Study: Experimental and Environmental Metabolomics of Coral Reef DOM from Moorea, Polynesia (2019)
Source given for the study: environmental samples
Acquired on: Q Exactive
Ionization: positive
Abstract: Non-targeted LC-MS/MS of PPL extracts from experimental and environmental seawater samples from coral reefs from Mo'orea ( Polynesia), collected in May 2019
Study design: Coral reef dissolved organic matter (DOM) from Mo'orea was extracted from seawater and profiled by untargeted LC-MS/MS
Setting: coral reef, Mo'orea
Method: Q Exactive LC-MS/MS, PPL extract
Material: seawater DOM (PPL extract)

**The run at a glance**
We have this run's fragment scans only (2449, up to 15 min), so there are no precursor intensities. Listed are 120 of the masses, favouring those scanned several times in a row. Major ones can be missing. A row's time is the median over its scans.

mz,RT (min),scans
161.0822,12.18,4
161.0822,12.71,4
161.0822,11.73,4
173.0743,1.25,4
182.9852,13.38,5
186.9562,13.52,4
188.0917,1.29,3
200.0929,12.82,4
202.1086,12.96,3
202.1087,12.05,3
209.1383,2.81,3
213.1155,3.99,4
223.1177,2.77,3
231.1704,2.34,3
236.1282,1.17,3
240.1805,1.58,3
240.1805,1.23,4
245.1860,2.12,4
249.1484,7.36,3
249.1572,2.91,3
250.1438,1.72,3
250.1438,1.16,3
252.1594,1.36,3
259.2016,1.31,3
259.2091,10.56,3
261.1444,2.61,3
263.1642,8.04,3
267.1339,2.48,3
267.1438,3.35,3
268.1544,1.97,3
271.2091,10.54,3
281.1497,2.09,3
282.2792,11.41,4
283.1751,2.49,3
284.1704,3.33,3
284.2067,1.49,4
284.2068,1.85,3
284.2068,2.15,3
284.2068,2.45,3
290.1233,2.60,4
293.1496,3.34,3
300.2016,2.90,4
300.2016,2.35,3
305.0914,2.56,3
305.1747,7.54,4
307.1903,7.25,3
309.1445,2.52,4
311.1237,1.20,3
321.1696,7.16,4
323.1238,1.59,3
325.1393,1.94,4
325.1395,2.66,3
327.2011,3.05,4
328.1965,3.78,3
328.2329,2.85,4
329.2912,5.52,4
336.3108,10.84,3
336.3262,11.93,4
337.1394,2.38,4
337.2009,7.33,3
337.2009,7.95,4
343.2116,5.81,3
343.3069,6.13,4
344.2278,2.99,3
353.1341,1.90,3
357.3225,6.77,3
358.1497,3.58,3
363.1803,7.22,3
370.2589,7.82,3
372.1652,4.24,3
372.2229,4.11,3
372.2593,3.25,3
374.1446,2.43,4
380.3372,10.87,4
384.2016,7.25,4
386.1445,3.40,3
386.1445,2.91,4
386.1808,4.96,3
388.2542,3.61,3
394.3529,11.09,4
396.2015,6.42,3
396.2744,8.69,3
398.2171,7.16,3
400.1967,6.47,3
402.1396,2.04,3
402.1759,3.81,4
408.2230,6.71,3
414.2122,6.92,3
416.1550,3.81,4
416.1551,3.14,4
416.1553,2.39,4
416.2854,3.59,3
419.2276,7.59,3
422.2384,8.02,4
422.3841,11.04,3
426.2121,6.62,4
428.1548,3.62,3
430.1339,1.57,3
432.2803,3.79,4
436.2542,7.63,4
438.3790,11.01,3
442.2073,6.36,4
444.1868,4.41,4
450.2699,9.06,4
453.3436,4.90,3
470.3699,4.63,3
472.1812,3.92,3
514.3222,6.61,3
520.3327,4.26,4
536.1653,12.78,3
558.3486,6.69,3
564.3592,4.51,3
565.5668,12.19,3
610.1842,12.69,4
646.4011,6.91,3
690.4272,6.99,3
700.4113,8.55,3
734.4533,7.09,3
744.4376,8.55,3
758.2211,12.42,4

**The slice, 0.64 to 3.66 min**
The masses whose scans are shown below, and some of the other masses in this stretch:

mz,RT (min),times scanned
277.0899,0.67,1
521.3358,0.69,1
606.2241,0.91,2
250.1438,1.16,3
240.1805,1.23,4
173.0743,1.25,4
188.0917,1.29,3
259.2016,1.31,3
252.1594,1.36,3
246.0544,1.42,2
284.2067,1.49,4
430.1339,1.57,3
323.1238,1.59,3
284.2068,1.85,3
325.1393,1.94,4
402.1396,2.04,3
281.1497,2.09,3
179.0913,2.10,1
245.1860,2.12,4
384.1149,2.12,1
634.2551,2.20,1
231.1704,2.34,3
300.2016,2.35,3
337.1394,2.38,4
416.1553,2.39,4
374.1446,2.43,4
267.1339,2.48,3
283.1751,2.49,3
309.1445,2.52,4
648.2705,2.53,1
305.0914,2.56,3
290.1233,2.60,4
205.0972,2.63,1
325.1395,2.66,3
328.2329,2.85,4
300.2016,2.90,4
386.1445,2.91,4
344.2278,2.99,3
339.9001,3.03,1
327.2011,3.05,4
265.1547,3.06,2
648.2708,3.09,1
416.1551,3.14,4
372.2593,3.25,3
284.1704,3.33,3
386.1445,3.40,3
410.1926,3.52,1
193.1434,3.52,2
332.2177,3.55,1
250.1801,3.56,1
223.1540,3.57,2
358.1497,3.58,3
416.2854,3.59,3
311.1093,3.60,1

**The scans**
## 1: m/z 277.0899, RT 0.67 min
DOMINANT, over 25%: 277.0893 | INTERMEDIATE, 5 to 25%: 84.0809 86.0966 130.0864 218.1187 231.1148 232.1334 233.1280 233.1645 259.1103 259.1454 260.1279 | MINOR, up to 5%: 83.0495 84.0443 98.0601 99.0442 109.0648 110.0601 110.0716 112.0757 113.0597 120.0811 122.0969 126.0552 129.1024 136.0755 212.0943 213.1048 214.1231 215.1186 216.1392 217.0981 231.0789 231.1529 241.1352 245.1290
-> Probably not a sample metabolite as such: calcium adduct ion, CaC9H21N2O3S+.

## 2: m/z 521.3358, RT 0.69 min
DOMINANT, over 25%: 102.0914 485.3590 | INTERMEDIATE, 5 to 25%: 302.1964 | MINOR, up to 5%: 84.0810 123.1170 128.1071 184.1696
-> Precursor loses HCl to 485.3590. Small ions: 102.0914 C5H12NO+.

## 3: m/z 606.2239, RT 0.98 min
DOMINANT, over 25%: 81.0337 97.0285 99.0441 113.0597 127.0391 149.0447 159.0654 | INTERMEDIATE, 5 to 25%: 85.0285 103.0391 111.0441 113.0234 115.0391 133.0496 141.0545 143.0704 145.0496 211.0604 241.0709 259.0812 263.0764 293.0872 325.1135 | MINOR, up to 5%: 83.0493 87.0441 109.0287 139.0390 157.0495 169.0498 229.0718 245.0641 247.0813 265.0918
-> Peaks explained: 159.0654 C7H11O4+, 149.0447 C5H9O5+, 113.0597 C6H9O2+, 99.0441 C5H7O2+, 97.0285 C5H5O2+, 81.0337 C5H5O+. Tentative composition C22H40NO18+.

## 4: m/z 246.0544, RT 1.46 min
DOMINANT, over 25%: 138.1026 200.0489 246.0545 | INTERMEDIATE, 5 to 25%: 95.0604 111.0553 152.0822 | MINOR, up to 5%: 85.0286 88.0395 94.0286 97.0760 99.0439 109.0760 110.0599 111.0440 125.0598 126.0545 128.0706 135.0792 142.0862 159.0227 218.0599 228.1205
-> Peaks explained: 200.0489 C7H10N3O2S+, 138.1026 C7H12N3+, 111.0553 C5H7N2O+, 95.0604 C5H7N2+. Tentative composition C8H12N3O4S+.

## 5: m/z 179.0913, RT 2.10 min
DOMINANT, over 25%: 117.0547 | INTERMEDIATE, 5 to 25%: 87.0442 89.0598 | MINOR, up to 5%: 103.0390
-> Fragments: 117.0547 C5H9O3+, 89.0598 C4H9O2+, 87.0442 C4H7O2+. Ion C7H15O5+, likely [M+H]+ of C7H14O5; structure open.
Possible structures for C7H14O5 [M+H]+ (probability):
- 2-(2-hydroxyethoxy)ethyl 2-methoxyacetate, COCC(=O)OCCOCCO (0.17)
- not listed (0.83)

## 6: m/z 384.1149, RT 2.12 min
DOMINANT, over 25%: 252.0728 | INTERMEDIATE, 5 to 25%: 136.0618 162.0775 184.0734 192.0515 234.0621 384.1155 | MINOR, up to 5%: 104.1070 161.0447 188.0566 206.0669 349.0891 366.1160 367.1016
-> The precursor loses C5H8O4 (an anhydropentose) to 252.0728. Formula C14H17N5O8, ion [M+H]+. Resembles S-N6-succinyladenosine (O=C(O)CC(Nc1ncnc2c1ncn2C1OC(CO)C(O)C1O)C(=O)O) but not peak for peak; possibly an isomer. Class: Nucleosides, nucleotides, and analogues / Purine nucleosides.

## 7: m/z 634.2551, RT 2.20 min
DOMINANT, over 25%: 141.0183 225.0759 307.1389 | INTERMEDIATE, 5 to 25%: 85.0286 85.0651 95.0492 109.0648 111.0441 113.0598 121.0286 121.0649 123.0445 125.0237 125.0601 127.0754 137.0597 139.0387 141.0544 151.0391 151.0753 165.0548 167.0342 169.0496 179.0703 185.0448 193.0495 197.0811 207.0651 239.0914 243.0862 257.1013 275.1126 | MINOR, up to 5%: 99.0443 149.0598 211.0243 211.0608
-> Assigned ions: 307.1389 C13H23O8+, 275.1126 C12H19O7+, 225.0759 C11H13O5+, 141.0183 C6H5O4+. Tentative composition C24H44NO18+.

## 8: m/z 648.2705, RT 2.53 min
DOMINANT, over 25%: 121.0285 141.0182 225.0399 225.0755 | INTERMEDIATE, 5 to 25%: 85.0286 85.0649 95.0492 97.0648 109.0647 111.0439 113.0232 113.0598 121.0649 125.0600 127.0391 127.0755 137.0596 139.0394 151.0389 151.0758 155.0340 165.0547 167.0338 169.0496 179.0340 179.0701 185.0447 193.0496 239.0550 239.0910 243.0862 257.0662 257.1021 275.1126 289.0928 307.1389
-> Assigned product ions: 225.0755 C11H13O5+, 225.0399 C10H9O6+, 141.0182 C6H5O4+. Ion C25H46NO18+, likely [M+NH4]+ of C25H42O18; structure open.

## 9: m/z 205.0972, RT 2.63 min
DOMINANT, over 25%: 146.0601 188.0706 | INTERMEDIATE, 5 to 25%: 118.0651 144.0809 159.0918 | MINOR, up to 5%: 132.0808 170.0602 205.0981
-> Neutral losses: H3N (ammonia) to 188.0706. Neutral formula C11H12N2O2 ([M+H]+); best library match Tryptophan, SMILES NC(Cc1c[nH]c2ccccc12)C(=O)O. The spectrum does not separate it from O=C(O)CNCc1c[nH]c2ccccc12. Belongs to Organoheterocyclic compounds > Indoles and derivatives.

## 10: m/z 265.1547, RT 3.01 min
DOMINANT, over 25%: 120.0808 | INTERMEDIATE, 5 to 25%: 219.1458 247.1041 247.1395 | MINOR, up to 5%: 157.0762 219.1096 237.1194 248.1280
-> Small ions: 120.0808 C8H10N+. Commonly read as 120.0808 (phenylalanine immonium), though other structures fit. Ranked ion formulas (unconfirmed): C14H21N2O3+, score 0.65. The first would be C14H20N2O3 as [M+H]+.

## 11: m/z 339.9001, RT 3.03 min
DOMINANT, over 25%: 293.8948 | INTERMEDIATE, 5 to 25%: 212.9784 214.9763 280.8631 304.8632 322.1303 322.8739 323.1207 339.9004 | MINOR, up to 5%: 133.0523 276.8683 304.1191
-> Likely inorganic or metal-containing ion.

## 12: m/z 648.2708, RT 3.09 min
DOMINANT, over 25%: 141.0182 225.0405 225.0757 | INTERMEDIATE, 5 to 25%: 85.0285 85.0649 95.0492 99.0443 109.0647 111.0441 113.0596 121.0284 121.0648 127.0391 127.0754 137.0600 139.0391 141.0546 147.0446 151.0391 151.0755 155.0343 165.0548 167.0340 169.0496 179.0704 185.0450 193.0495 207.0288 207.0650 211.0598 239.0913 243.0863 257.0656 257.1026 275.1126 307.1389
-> Assigned ions: 307.1389 C13H23O8+, 225.0757 C11H13O5+, 141.0182 C6H5O4+. Ion C25H46NO18+, likely [M+NH4]+ of C25H42O18; structure open.

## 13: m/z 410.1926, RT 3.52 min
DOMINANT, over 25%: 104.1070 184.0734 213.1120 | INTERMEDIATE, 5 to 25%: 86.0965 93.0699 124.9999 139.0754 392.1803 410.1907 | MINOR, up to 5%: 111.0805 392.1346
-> Ranked ion formulas (unconfirmed): C19H28N3O7+, score 0.71; C17H33NO8P+, score 0.19. The first would be C19H27N3O7 as [M+H]+. Assuming C19H28N3O7+: fragments: 213.1120 C11H17O4+, 104.1070 C5H14NO+.

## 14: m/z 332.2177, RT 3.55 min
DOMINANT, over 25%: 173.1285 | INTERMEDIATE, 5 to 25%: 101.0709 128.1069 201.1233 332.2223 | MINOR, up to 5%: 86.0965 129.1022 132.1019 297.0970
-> Fragments: 201.1233 C9H17N2O3+, 173.1285 C8H17N2O2+, 129.1022 C6H13N2O+, 128.1069 C7H14NO+, 101.0709 C4H9N2O+, 86.0965 C5H12N+. Ion C15H30N3O5+, likely [M+H]+ of C15H29N3O5; structure open.
Possible structures for C15H29N3O5 [M+H]+ (probability):
- Thr-Val-Leu, CC(C)CC(NC(=O)C(NC(=O)C(N)C(C)O)C(C)C)C(=O)O (0.21)
- Thr-Val-Ile, CCC(C)C(NC(=O)C(NC(=O)C(N)C(C)O)C(C)C)C(=O)O (0.09)
- not listed (0.70)

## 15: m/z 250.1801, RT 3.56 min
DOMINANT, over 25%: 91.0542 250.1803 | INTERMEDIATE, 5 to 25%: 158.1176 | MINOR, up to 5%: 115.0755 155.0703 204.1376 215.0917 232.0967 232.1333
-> The ion is C15H24NO2+. A better scan would help confirm this.

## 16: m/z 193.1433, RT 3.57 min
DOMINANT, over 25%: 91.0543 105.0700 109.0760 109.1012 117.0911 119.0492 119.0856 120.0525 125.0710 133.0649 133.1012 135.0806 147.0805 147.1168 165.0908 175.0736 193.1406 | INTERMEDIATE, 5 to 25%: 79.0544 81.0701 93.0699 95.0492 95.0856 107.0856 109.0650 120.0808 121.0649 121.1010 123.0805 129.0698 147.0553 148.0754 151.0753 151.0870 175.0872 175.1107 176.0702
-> Small ions: 120.0808 C8H10N+, 117.0911 C6H13O2+, 109.0760 C6H9N2+. Commonly read as 120.0808 (phenylalanine immonium), though other structures fit.

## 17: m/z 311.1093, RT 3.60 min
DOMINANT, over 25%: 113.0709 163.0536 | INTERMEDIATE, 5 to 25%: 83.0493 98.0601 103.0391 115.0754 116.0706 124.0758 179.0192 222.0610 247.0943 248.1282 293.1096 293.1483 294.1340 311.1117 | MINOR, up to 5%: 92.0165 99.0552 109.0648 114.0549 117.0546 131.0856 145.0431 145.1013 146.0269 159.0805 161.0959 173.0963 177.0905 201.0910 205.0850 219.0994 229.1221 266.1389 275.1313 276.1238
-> Tentative composition C13H20NaO7+. Another ion of the same compound would help confirm this.

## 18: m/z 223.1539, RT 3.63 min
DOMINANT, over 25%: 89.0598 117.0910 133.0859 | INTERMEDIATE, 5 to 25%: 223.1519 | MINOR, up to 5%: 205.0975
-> Assigned product ions: 133.0859 C6H13O3+, 117.0910 C6H13O2+, 89.0598 C4H9O2+. [M+H]+ of C10H22O5; best candidate, uncertain: 3,6,9,12-Tetraoxatetradecan-1-ol, CCOCCOCCOCCOCCO. Likely class: Organooxygen compounds.
Possible structures for C10H22O5 [M+H]+ (probability):
- 3,6,9,12-Tetraoxatetradecan-1-ol, CCOCCOCCOCCOCCO (0.58)
- not listed (0.42)

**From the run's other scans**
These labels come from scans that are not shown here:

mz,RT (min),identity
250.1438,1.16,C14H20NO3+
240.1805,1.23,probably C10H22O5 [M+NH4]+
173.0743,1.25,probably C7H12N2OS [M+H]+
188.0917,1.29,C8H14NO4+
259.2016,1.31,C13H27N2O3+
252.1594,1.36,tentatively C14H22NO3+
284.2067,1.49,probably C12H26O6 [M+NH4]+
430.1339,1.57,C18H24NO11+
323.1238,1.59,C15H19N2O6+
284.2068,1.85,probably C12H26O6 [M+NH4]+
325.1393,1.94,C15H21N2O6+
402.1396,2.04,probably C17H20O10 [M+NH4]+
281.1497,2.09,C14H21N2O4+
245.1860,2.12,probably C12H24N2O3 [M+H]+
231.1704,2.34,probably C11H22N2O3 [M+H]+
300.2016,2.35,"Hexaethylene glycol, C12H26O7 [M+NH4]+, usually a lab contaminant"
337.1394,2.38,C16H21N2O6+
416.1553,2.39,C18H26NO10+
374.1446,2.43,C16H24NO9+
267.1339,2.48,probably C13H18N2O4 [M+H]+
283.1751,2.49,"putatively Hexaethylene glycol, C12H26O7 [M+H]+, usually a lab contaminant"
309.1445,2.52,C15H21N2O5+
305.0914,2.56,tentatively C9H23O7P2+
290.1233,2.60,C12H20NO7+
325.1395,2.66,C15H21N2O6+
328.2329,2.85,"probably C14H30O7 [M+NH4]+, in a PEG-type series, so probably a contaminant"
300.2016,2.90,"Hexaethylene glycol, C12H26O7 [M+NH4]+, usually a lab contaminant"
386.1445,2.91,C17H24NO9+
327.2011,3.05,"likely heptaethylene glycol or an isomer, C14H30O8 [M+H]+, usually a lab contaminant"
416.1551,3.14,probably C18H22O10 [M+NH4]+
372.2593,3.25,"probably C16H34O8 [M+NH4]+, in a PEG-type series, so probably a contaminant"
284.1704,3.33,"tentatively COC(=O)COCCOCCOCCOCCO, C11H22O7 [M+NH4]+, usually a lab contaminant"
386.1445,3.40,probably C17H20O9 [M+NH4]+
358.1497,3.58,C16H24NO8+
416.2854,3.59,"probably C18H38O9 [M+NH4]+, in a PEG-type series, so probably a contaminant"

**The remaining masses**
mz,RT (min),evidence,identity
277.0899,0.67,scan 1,probably a calcium adduct ion
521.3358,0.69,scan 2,unknown
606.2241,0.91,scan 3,tentatively C22H40NO18+
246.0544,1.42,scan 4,tentatively C8H12N3O4S+
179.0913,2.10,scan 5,probably C7H14O5 [M+H]+
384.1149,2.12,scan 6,"tentatively S-N6-succinyladenosine or an isomer, C14H17N5O8 [M+H]+"
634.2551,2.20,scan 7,tentatively C24H44NO18+
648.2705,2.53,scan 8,probably C25H42O18 [M+NH4]+
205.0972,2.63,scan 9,"putatively Tryptophan or an isomer, C11H12N2O2 [M+H]+"
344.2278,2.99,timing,"probably [M+NH4]+ of the molecule that gives 327.2011 (likely heptaethylene glycol or an isomer), usually a lab contaminant"
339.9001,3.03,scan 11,probably an inorganic or metal-containing ion
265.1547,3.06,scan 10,unknown
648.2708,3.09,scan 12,probably C25H42O18 [M+NH4]+
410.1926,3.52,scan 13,unknown
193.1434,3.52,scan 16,unknown
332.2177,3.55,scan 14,probably C15H29N3O5 [M+H]+
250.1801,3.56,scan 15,probably C15H24NO2+
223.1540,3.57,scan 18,"tentatively 3,6,9,12-Tetraoxatetradecan-1-ol, C10H22O5 [M+H]+, usually a lab contaminant"
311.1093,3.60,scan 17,tentatively C13H20NaO7+

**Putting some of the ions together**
- At 3.05 min, 2 masses probably come from one molecule, likely heptaethylene glycol or an isomer (C14H30O8), usually a lab contaminant: 327.2011 [M+H]+ and 344.2278 [M+NH4]+.